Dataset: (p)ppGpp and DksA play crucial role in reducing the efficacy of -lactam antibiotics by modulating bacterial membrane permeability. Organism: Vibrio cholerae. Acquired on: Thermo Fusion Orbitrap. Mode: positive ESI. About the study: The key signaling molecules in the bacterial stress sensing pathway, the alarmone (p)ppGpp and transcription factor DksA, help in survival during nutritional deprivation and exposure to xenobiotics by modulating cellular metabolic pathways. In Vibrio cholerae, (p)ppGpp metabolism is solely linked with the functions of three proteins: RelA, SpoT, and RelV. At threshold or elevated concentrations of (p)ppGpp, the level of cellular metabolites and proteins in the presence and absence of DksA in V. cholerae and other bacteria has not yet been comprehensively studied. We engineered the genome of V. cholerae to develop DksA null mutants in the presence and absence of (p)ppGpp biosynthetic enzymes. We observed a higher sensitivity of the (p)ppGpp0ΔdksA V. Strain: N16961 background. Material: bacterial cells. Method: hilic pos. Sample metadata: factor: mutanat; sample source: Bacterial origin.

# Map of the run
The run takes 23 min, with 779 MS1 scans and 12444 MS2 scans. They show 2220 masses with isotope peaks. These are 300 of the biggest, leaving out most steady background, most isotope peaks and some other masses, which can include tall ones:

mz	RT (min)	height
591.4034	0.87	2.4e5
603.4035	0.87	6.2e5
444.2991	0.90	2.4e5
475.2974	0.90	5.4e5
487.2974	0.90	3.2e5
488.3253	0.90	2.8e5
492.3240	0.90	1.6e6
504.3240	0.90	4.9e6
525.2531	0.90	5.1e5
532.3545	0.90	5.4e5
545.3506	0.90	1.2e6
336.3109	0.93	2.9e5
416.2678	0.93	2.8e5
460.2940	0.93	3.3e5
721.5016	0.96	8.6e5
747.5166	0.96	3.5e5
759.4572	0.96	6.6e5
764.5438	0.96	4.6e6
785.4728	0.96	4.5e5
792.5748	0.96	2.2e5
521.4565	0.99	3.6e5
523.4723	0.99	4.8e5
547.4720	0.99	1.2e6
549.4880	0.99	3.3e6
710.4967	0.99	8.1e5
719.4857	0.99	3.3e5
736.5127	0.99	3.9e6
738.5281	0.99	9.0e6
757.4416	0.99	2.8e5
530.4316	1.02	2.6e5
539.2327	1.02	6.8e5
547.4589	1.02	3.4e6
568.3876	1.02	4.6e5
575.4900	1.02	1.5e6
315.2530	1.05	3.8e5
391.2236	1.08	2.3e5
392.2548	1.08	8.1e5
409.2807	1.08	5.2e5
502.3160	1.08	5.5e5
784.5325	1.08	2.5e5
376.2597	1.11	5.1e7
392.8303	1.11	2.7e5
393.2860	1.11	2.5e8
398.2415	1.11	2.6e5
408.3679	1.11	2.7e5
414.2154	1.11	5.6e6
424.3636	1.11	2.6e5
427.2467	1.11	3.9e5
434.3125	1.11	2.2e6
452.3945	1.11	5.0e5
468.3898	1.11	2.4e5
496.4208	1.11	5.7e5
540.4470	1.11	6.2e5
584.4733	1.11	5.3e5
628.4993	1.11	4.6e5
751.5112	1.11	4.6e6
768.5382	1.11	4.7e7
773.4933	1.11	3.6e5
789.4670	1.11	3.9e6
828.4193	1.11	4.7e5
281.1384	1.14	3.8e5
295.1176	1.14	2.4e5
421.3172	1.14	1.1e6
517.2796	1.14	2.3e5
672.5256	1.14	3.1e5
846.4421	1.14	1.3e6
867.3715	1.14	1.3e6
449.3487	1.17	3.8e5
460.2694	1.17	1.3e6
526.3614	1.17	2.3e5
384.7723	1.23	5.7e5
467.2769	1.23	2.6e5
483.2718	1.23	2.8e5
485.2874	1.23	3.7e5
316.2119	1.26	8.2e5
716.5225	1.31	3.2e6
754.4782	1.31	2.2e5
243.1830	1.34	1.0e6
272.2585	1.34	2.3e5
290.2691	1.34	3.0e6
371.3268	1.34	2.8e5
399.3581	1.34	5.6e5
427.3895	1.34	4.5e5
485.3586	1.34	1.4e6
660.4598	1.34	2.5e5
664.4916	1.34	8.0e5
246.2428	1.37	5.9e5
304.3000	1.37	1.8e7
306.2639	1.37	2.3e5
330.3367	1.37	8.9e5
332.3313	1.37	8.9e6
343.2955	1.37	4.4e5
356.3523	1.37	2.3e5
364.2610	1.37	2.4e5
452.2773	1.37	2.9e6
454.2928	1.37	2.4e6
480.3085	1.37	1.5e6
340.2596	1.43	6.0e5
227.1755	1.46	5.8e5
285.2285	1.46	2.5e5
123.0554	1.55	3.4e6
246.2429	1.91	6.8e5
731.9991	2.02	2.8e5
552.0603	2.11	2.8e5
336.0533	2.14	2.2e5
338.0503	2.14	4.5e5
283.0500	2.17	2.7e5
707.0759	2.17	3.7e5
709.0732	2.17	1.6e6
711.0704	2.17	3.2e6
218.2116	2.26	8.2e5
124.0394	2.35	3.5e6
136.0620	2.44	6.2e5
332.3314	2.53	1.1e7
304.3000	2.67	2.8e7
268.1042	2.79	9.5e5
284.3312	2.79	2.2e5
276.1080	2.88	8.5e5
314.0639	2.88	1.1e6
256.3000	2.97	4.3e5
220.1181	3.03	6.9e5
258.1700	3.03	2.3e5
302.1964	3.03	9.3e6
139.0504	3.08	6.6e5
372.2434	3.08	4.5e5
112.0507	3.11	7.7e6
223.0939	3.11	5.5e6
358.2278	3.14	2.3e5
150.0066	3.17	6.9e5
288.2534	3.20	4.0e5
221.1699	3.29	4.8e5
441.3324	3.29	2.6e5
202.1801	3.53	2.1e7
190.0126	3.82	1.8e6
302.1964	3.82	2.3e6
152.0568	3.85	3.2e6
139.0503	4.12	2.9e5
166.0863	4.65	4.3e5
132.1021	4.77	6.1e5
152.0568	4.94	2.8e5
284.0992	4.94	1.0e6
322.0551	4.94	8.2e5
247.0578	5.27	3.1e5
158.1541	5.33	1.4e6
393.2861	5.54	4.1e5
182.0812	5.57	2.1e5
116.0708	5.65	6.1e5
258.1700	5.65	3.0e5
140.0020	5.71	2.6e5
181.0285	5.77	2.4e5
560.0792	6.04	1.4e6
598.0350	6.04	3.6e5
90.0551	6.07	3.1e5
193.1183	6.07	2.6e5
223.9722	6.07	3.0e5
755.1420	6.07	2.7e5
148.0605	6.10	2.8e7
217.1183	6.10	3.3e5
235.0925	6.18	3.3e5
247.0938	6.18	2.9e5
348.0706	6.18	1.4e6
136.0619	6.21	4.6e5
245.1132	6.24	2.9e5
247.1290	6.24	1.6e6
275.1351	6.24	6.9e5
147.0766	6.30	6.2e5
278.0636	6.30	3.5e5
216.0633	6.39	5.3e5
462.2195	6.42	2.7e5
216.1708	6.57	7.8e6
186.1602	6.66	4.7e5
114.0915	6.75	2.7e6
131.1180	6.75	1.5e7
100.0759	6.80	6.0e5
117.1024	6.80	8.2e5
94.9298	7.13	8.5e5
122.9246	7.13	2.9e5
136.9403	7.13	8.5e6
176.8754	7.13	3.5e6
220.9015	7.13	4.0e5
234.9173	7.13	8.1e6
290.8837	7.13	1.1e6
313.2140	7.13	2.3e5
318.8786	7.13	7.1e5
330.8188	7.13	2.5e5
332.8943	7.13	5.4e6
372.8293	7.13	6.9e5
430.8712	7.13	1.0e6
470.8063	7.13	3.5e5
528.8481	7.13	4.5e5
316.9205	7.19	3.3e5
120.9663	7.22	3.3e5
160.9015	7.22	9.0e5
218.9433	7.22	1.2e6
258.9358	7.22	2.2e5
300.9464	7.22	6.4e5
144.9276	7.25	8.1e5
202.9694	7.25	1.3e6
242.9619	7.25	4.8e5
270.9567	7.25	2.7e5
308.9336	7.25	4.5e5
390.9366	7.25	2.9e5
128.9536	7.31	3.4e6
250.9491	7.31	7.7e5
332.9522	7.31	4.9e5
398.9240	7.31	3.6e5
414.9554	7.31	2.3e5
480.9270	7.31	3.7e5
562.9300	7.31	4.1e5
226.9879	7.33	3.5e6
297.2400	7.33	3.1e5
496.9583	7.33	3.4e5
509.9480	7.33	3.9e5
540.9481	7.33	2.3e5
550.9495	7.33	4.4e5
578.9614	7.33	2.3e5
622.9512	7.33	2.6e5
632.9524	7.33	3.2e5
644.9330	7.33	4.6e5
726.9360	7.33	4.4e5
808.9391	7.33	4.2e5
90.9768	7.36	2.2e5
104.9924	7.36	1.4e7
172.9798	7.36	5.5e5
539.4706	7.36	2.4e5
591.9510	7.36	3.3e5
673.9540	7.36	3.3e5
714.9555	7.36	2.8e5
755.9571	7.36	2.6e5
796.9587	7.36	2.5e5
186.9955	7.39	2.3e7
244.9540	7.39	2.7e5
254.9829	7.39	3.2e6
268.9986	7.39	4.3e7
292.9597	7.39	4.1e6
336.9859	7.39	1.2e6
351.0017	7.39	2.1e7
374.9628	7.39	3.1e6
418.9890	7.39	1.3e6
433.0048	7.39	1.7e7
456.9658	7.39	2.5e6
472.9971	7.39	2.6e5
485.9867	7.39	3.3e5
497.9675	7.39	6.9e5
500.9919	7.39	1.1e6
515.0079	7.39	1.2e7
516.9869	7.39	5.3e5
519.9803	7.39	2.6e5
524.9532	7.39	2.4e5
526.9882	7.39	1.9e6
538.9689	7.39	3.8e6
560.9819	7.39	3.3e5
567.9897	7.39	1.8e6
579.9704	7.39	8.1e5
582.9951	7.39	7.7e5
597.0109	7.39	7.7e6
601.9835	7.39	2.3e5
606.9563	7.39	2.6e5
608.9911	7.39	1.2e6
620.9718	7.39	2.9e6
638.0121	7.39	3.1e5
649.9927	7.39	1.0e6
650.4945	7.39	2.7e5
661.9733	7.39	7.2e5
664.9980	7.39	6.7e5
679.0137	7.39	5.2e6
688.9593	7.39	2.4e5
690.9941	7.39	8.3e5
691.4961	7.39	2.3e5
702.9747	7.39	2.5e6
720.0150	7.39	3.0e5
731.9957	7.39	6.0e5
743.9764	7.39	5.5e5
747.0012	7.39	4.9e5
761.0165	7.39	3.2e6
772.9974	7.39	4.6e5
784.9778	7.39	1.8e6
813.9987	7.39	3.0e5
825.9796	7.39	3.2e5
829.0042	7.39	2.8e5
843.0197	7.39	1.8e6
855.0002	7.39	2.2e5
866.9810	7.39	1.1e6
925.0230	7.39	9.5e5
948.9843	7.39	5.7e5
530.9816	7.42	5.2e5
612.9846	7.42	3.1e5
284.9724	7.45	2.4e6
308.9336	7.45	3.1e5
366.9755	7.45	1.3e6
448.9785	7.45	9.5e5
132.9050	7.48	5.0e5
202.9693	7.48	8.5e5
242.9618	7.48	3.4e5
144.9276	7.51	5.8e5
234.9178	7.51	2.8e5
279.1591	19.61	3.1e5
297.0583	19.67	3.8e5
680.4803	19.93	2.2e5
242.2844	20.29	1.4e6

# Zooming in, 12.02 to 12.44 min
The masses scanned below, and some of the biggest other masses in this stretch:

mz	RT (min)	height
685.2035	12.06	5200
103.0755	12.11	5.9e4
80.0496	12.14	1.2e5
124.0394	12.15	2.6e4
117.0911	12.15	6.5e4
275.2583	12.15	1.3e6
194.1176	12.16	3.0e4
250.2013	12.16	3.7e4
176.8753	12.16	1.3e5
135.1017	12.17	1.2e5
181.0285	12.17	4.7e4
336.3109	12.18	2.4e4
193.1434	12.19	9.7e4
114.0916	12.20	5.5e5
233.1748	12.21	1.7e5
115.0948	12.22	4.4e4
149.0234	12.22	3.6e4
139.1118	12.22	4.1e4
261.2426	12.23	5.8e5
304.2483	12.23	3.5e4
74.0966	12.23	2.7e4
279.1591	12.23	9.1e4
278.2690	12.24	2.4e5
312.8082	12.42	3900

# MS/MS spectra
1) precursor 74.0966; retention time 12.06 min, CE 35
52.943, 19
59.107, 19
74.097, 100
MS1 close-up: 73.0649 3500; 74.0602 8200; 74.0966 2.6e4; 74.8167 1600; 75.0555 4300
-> Best ion formula, uncertain: C4H12N+. This scan alone may not settle the call.

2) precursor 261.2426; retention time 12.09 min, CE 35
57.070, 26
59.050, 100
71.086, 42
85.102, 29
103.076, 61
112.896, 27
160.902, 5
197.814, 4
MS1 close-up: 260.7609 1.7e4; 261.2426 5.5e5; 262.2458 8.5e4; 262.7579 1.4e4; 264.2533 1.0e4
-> Ion C15H33O3+, likely [M+H]+ of C15H32O3; structure open. Confidence 0.97. Class: Organooxygen compounds.
Assigned peaks:
  m/z 57.070 C4H9+
  m/z 59.050 C3H7O+
  m/z 71.086 C5H11+
  m/z 85.102 C6H13+
  m/z 103.076 C5H11O2+
Ranked candidates for C15H32O3 [M+H]+:
  1-[2-(2-methoxyethoxy)ethoxy]decane, CCCCCCCCCCOCCOCCOC (45%)
  something else (55%)

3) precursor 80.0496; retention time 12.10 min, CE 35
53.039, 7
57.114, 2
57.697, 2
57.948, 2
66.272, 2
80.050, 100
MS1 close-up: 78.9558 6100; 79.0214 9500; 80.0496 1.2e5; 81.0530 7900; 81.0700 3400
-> Ion formula C5H6N+; adduct and structure open. Confidence 1.00.
Assigned peaks:
  m/z 53.039 C4H5+ (HCN lost)
  m/z 80.050 C5H6N+ precursor

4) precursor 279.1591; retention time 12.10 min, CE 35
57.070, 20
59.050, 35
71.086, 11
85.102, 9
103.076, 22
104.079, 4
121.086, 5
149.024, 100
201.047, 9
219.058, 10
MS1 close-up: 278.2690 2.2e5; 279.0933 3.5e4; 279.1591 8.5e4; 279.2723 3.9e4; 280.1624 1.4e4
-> Ion formula C16H23O4+; adduct and structure open. Confidence 1.00. Class: Benzene and substituted derivatives.
Assigned peaks:
  m/z 57.070 C4H9+
  m/z 59.050 C3H7O+
  m/z 71.086 C5H11+
  m/z 85.102 C6H13+
  m/z 103.076 C5H11O2+
  m/z 121.086 C5H13O3+
  m/z 149.024 C8H5O3+
Ranked candidates for C16H22O4 [M+H]+:
  Diisobutyl phthalate, CC(C)COC(=O)c1ccccc1C(=O)OCC(C)C (16%)
  Octyl hydrogen phthalate, CCCCCCCCOC(=O)c1ccccc1C(=O)O (7%)
  Dibutyl phthalate, CCCCOC(=O)c1ccccc1C(=O)OCCCC (5%)
  something else (72%)

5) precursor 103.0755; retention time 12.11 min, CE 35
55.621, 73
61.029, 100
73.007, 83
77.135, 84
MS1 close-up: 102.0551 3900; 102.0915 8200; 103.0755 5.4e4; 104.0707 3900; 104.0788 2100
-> Ion formula C5H11O2+; adduct and structure open. This scan alone may not settle the call. Much of the strong signal is not assigned to this ion.

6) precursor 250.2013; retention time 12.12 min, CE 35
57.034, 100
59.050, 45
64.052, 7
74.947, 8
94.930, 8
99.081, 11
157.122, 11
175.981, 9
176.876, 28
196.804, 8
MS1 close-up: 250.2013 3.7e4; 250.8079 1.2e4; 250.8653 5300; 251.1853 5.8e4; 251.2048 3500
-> Ion formula C12H28NO4+; adduct and structure open. Another ion of the same compound would help confirm this. Confidence 0.97.
Assigned peaks:
  m/z 57.034 C3H5O+
  m/z 59.050 C3H7O+
  m/z 99.081 C6H11O+
  m/z 157.122 C9H17O2+

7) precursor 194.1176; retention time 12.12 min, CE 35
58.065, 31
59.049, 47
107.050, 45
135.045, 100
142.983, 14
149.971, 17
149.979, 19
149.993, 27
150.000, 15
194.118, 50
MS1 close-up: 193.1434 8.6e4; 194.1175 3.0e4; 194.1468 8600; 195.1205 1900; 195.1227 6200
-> Ion C11H16NO2+, likely [M+H]+ of C11H15NO2; structure open. Confidence 0.85.
Assigned peaks:
  m/z 58.065 C3H8N+
  m/z 59.049 C3H7O+
  m/z 107.050 C7H7O+ (C4H9NO lost)
  m/z 135.045 C8H7O2+ (C3H9N lost)
  m/z 194.118 C11H16NO2+ precursor

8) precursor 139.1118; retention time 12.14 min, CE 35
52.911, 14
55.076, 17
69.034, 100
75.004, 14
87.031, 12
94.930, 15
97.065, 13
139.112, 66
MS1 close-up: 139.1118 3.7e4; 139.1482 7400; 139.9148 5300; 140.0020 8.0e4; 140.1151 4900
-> Ion formula C9H15O+; adduct and structure open. This scan alone may not settle the call. Confidence 0.98.
Assigned peaks:
  m/z 69.034 C4H5O+ (C5H10 lost)
  m/z 97.065 C6H9O+ (C3H6 lost)
  m/z 139.112 C9H15O+ precursor
Ranked candidates for C9H14O [M+H]+:
  Isophorone, CC1=CC(=O)CC(C)(C)C1 (33%)
  something else (67%)

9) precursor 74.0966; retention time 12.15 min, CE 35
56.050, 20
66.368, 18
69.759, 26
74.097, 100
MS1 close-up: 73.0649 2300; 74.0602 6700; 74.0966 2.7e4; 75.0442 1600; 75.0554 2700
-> Best ion formula, uncertain: C4H12N+. This scan alone may not settle the call.

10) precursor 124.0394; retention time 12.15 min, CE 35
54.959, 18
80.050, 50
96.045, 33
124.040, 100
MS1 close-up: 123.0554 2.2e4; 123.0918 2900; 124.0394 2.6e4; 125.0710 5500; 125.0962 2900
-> Ion C6H6NO2+, likely [M+H]+ of C6H5NO2; structure open. Confidence 0.83.
Assigned peaks:
  m/z 80.050 C5H6N+ (CO2 lost)
  m/z 96.045 C5H6NO+ (CO lost)
  m/z 124.040 C6H6NO2+ precursor
Ranked candidates for C6H5NO2 [M+H]+:
  nicotinic acid, O=C(O)c1cccnc1 (48%)
  Isonicotinic acid, O=C(O)c1ccncc1 (28%)
  Picolinic acid, O=C(O)c1ccccn1 (3%)
  something else (21%)

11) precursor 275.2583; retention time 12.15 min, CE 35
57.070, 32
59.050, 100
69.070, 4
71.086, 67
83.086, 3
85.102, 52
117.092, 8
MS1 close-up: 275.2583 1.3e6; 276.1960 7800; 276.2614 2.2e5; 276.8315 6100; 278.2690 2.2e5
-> Ion C16H35O3+, likely [M+H]+ of C16H34O3; structure open. Confidence 0.99.
Assigned peaks:
  m/z 57.070 C4H9+
  m/z 59.050 C3H7O+
  m/z 69.070 C5H9+
  m/z 71.086 C5H11+
  m/z 85.102 C6H13+
  m/z 117.092 C6H13O2+
Ranked candidates for C16H34O3 [M+H]+:
  1-(1-decoxypropan-2-yloxy)propan-2-ol, CCCCCCCCCCOCC(C)OCC(C)O (11%)
  CC(C)CCCC(C)CCOCC(C)OCC(C)O (in silico) (8%)
  something else (81%)

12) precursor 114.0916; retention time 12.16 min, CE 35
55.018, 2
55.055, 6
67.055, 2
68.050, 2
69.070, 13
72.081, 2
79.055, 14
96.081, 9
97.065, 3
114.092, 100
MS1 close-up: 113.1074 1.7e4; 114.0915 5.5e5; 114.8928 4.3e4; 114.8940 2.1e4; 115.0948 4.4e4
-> Ion formula C6H12NO+; adduct and structure open. Confidence 1.00.
Assigned peaks:
  m/z 55.018 C3H3O+ (C3H9N lost)
  m/z 55.055 C4H7+ (C2H5NO lost)
  m/z 67.055 C5H7+ (CH5NO lost)
  m/z 68.050 C4H6N+ (C2H6O lost)
  m/z 69.070 C5H9+ (CH3NO lost)
  m/z 72.081 C4H10N+ (C2H2O lost)
  m/z 79.055 C6H7+ (H2O + NH3 lost)
  m/z 96.081 C6H10N+ (H2O lost)
  m/z 97.065 C6H9O+ (NH3 lost)
  m/z 114.092 C6H12NO+ precursor

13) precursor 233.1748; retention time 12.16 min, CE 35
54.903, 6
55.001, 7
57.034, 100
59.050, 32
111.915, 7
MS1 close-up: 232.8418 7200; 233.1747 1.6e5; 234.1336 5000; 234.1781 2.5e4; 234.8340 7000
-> Ion formula C12H25O4+; adduct and structure open. Confidence 0.98.
Assigned peaks:
  m/z 57.034 C3H5O+
  m/z 59.050 C3H7O+

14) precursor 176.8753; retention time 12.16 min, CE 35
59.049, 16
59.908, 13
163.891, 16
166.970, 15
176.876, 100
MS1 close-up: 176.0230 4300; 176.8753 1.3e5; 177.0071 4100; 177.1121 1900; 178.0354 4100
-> Likely inorganic or metal-containing ion. Confidence 0.65.

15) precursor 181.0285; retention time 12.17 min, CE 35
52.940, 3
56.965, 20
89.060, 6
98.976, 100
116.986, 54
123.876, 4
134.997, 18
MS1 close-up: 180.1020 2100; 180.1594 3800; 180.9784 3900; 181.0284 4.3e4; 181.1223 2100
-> Likely inorganic or metal-containing ion. Confidence 0.80.

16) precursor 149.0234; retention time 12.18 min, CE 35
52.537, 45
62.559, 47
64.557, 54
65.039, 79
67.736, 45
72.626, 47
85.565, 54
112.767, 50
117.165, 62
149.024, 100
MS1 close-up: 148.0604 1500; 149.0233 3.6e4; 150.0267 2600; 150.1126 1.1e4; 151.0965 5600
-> Ion formula C8H5O3+; adduct and structure open. This scan alone may not settle the call. Much of the strong signal is not assigned to this ion.

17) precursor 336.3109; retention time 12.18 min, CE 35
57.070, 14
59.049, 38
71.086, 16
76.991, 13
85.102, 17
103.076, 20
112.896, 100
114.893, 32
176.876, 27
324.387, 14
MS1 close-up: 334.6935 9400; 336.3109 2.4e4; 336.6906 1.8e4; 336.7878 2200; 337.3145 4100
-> Best ion formula, uncertain: C18H42NO4+. Much of the strong signal is not assigned to this ion.

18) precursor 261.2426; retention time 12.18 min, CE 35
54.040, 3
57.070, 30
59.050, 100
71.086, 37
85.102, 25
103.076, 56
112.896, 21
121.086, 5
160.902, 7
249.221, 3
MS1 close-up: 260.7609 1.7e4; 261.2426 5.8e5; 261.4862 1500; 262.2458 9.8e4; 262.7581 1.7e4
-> Ion C15H33O3+, likely [M+H]+ of C15H32O3; structure open. Confidence 0.97. Class: Organooxygen compounds.
Assigned peaks:
  m/z 57.070 C4H9+
  m/z 59.050 C3H7O+
  m/z 71.086 C5H11+
  m/z 85.102 C6H13+
  m/z 103.076 C5H11O2+
  m/z 121.086 C5H13O3+
Ranked candidates for C15H32O3 [M+H]+:
  1-[2-(2-methoxyethoxy)ethoxy]decane, CCCCCCCCCCOCCOCCOC (45%)
  something else (55%)

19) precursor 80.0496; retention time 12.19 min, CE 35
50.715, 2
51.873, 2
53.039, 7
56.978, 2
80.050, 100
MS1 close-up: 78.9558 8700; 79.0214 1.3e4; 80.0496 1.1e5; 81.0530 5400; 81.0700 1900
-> Ion formula C5H6N+; adduct and structure open. This scan alone may not settle the call. Confidence 0.97.
Assigned peaks:
  m/z 53.039 C4H5+ (HCN lost)
  m/z 80.050 C5H6N+ precursor

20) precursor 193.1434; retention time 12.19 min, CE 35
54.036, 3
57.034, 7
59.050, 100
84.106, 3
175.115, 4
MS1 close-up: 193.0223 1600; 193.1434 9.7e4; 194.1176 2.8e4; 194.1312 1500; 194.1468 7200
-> Ion C9H21O4+, likely [M+H]+ of C9H20O4; structure open. Confidence 0.75.
Assigned peaks:
  m/z 57.034 C3H5O+
  m/z 59.050 C3H7O+

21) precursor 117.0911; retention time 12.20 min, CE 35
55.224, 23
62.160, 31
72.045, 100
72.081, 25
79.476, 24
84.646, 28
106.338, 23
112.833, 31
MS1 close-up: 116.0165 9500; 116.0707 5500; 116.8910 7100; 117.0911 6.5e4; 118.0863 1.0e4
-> Ion C6H13O2+, likely [M+H]+ of C6H12O2; structure open. Much of the strong signal is not assigned to this ion.

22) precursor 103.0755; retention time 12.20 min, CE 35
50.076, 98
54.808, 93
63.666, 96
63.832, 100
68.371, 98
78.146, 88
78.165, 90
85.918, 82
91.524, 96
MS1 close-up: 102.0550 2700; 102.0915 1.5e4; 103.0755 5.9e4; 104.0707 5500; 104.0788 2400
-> Ion formula C5H11O2+; adduct and structure open. This scan alone may not settle the call. Much of the strong signal is not assigned to this ion.

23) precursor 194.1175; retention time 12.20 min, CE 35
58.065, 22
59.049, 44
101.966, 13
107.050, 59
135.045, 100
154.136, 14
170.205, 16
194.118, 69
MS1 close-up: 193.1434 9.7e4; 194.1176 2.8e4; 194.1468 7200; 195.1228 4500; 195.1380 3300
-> Ion formula C11H16NO2+; adduct and structure open. Confidence 1.00.
Assigned peaks:
  m/z 58.065 C3H8N+
  m/z 59.049 C3H7O+
  m/z 107.050 C7H7O+ (C4H9NO lost)
  m/z 135.045 C8H7O2+ (C3H9N lost)
  m/z 194.118 C11H16NO2+ precursor

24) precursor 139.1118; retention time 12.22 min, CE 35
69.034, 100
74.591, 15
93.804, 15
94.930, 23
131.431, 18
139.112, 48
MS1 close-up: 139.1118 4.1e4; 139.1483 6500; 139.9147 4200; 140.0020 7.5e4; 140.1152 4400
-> Ion C9H15O+, likely [M+H]+ of C9H14O; structure open. Confidence 0.88.
Assigned peaks:
  m/z 69.034 C4H5O+ (C5H10 lost)
  m/z 139.112 C9H15O+ precursor
Ranked candidates for C9H14O [M+H]+:
  Isophorone, CC1=CC(=O)CC(C)(C)C1 (36%)
  2-pentylfuran, CCCCCc1ccco1 (6%)
  Nona-2,5-dien-4-one, CC=CC(=O)C=CCCC (3%)
  something else (55%)

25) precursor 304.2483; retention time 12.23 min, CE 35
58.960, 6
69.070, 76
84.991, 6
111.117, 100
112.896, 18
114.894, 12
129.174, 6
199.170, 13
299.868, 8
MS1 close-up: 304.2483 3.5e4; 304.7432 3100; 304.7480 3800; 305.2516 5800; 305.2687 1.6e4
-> Likely 2,2,4-Trimethyl-1,3-pentadienol diisobutyrate, CC(C)C(=O)OCC(C)(C)C(OC(=O)C(C)C)C(C)C (C16H30O4, [M+NH4]+). Confidence 0.90. Class: Carboxylic acids and derivatives.
Assigned peaks:
  m/z 69.070 C5H9+
  m/z 84.991 C3HO3+
  m/z 111.117 C8H15+
  m/z 199.170 C12H23O2+
Ranked candidates for C16H30O4 [M+NH4]+:
  2,2,4-Trimethyl-1,3-pentadienol diisobutyrate, CC(C)C(=O)OCC(C)(C)C(OC(=O)C(C)C)C(C)C (90%)
  something else (10%)

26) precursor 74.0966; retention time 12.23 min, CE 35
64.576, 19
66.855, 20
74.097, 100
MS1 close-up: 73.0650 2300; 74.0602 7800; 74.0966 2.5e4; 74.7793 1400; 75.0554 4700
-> Best ion formula, uncertain: C4H12N+. This scan alone may not settle the call.

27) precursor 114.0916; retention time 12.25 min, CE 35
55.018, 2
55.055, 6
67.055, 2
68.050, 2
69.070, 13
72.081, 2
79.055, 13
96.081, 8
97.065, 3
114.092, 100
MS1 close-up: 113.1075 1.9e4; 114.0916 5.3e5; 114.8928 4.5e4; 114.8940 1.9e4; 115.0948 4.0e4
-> Ion formula C6H12NO+; adduct and structure open. Confidence 1.00.
Assigned peaks:
  m/z 55.018 C3H3O+ (C3H9N lost)
  m/z 55.055 C4H7+ (C2H5NO lost)
  m/z 67.055 C5H7+ (CH5NO lost)
  m/z 68.050 C4H6N+ (C2H6O lost)
  m/z 69.070 C5H9+ (CH3NO lost)
  m/z 72.081 C4H10N+ (C2H2O lost)
  m/z 79.055 C6H7+ (H2O + NH3 lost)
  m/z 96.081 C6H10N+ (H2O lost)
  m/z 97.065 C6H9O+ (NH3 lost)
  m/z 114.092 C6H12NO+ precursor

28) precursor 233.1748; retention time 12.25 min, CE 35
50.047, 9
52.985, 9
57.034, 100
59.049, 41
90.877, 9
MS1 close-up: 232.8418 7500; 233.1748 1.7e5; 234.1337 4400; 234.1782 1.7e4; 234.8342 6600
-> Ion formula C12H25O4+; adduct and structure open. Confidence 0.96.
Assigned peaks:
  m/z 57.034 C3H5O+
  m/z 59.049 C3H7O+
Ranked candidates:
  3-[3-(3-prop-2-enoxypropoxy)propoxy]propan-1-ol, C=CCOCCCOCCCOCCCO as [M+H]+ (6%)
  Tetrapropylene glycol, CC(O)COC(C)COC(C)COC(C)CO as [M+H-H2O]+ (6%)
  CC=COC(C)COCC(C)OCC(C)O as [M+H]+ (in silico) (3%)
  something else (85%)

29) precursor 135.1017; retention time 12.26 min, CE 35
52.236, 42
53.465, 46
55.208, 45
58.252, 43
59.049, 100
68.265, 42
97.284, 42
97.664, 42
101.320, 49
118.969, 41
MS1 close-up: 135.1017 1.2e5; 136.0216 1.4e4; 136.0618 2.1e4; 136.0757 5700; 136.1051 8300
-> Ion C6H15O3+, likely [M+H]+ of C6H14O3; structure open. Much of the strong signal is not assigned to this ion.

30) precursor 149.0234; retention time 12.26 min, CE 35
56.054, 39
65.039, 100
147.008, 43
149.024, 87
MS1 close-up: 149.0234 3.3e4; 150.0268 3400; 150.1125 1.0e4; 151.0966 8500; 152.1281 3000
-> Ion formula C8H5O3+; adduct and structure open. May be an in-source fragment. Confidence 1.00.
Assigned peaks:
  m/z 65.039 C5H5+ (C3O3 lost)
  m/z 149.024 C8H5O3+ precursor

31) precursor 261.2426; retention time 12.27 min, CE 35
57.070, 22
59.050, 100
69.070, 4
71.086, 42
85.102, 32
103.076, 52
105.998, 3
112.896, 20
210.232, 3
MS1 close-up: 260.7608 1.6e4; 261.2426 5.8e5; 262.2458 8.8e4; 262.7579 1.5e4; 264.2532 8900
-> Ion C15H33O3+, likely [M+H]+ of C15H32O3; structure open. Confidence 0.97. Class: Organooxygen compounds.
Assigned peaks:
  m/z 57.070 C4H9+
  m/z 59.050 C3H7O+
  m/z 69.070 C5H9+
  m/z 71.086 C5H11+
  m/z 85.102 C6H13+
  m/z 103.076 C5H11O2+
Ranked candidates for C15H32O3 [M+H]+:
  1-[2-(2-methoxyethoxy)ethoxy]decane, CCCCCCCCCCOCCOCCOC (45%)
  something else (55%)

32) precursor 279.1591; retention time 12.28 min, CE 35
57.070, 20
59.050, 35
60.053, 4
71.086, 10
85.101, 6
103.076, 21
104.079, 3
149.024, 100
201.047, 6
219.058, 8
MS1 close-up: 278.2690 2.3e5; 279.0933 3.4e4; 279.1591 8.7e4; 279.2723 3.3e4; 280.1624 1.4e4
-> Ion C16H23O4+, likely [M+H]+ of C16H22O4; structure open. Confidence 0.99. Class: Benzene and substituted derivatives.
Assigned peaks:
  m/z 57.070 C4H9+
  m/z 59.050 C3H7O+
  m/z 71.086 C5H11+
  m/z 85.101 C6H13+
  m/z 103.076 C5H11O2+
  m/z 149.024 C8H5O3+

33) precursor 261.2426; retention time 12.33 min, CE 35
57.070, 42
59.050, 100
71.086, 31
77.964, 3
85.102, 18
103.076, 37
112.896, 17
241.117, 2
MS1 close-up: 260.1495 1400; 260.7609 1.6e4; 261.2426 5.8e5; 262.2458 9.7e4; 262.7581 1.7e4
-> Ion C15H33O3+, likely [M+H]+ of C15H32O3; structure open. Confidence 0.97. Class: Organooxygen compounds.
Assigned peaks:
  m/z 57.070 C4H9+
  m/z 59.050 C3H7O+
  m/z 71.086 C5H11+
  m/z 85.102 C6H13+
  m/z 103.076 C5H11O2+
Ranked candidates for C15H32O3 [M+H]+:
  1-[2-(2-methoxyethoxy)ethoxy]decane, CCCCCCCCCCOCCOCCOC (45%)
  something else (55%)

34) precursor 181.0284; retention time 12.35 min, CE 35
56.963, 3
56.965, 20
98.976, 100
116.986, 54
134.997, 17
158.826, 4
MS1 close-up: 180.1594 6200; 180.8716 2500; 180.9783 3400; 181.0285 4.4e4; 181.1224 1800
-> Likely inorganic or metal-containing ion. Confidence 0.80.

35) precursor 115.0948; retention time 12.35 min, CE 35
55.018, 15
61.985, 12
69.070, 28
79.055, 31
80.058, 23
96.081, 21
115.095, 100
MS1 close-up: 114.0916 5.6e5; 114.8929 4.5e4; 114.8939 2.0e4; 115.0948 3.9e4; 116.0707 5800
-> [M+H]+ of C6H11NO; best candidate, uncertain: Caprolactam, OC1=NCCCCC1. What was isolated is the M+1 isotope of that ion. Confidence 0.68. The spectrum may be mixed.

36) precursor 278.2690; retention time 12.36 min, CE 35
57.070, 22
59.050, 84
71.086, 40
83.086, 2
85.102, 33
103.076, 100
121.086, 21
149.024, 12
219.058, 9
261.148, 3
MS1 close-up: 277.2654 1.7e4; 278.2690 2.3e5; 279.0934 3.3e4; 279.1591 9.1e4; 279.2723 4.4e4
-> [M+NH4]+ of C15H32O3; a weak lead is 1-[2-(2-methoxyethoxy)ethoxy]decane, CCCCCCCCCCOCCOCCOC or something close to it. Confidence 0.52. Class: Organooxygen compounds.
Assigned peaks:
  m/z 57.070 C4H9+
  m/z 59.050 C3H7O+
  m/z 71.086 C5H11+
  m/z 85.102 C6H13+
  m/z 103.076 C5H11O2+
  m/z 121.086 C5H13O3+

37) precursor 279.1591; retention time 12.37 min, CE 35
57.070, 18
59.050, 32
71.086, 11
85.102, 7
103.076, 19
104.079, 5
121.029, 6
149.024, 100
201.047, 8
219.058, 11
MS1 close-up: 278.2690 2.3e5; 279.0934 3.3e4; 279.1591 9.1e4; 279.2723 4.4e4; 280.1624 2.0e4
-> Ion C16H23O4+, likely [M+H]+ of C16H22O4; structure open. Confidence 0.99. Class: Benzene and substituted derivatives.
Assigned peaks:
  m/z 57.070 C4H9+
  m/z 59.050 C3H7O+
  m/z 71.086 C5H11+
  m/z 85.102 C6H13+
  m/z 103.076 C5H11O2+
  m/z 121.029 C7H5O2+
  m/z 149.024 C8H5O3+

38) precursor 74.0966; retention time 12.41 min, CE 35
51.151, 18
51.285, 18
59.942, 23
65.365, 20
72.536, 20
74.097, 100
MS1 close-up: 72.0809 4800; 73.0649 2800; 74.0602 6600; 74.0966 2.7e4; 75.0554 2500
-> Ion formula C4H12N+; adduct and structure open. This scan alone may not settle the call. Much of the strong signal is not assigned to this ion.

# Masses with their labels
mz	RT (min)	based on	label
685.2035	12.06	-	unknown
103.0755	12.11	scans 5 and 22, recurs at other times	probably C5H11O2+ (the spectrum may be mixed) (perhaps background, or a peak's tail)
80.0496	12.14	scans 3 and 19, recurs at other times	C5H6N+ (perhaps background, or a peak's tail)
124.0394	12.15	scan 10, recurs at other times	probably C6H5NO2 [M+H]+ (perhaps background, or a peak's tail)
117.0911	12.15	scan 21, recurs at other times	probably C6H12O2 [M+H]+ (the spectrum may be mixed) (perhaps background, or a peak's tail)
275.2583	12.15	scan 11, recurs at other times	probably C16H34O3 [M+H]+ (perhaps background, or a peak's tail)
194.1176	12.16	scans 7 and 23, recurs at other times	probably C11H15NO2 [M+H]+ (perhaps background, or a peak's tail)
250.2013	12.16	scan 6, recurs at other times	probably C12H28NO4+ (perhaps background, or a peak's tail)
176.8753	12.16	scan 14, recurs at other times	probably an inorganic or metal-containing ion (perhaps background, or a peak's tail)
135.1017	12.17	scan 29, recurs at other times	probably C6H14O3 [M+H]+ (the spectrum may be mixed) (perhaps background, or a peak's tail)
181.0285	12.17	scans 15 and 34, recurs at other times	probably an inorganic or metal-containing ion (perhaps background, or a peak's tail)
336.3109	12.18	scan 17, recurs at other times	tentatively C18H42NO4+ (the spectrum may be mixed) (perhaps background, or a peak's tail)
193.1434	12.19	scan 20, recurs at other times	probably C9H20O4 [M+H]+ (perhaps background, or a peak's tail)
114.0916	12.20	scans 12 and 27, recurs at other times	C6H12NO+ (perhaps background, or a peak's tail)
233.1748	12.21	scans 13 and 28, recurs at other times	C12H25O4+ (perhaps background, or a peak's tail)
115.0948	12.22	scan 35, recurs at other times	perhaps an isotope peak of C6H12NO+ (perhaps background, or a peak's tail)
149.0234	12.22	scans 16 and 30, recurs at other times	probably C8H5O3+ (the spectrum may be mixed) (perhaps background, or a peak's tail)
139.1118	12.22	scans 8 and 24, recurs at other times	probably C9H14O [M+H]+ (perhaps background, or a peak's tail)
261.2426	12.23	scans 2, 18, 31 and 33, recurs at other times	probably C15H32O3 [M+H]+ (perhaps background, or a peak's tail)
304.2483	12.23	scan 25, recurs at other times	likely 2,2,4-Trimethyl-1,3-pentadienol diisobutyrate, C16H30O4 [M+NH4]+, usually a lab contaminant (perhaps background, or a peak's tail)
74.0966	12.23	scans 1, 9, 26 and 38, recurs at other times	tentatively C4H12N+ (perhaps background, or a peak's tail)
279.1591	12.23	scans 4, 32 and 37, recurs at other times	probably C16H22O4 [M+H]+ (perhaps background, or a peak's tail)
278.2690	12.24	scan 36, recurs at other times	tentatively 1-[2-(2-methoxyethoxy)ethoxy]decane or an isomer, C15H32O3 [M+NH4]+, usually a lab contaminant (perhaps background, or a peak's tail)
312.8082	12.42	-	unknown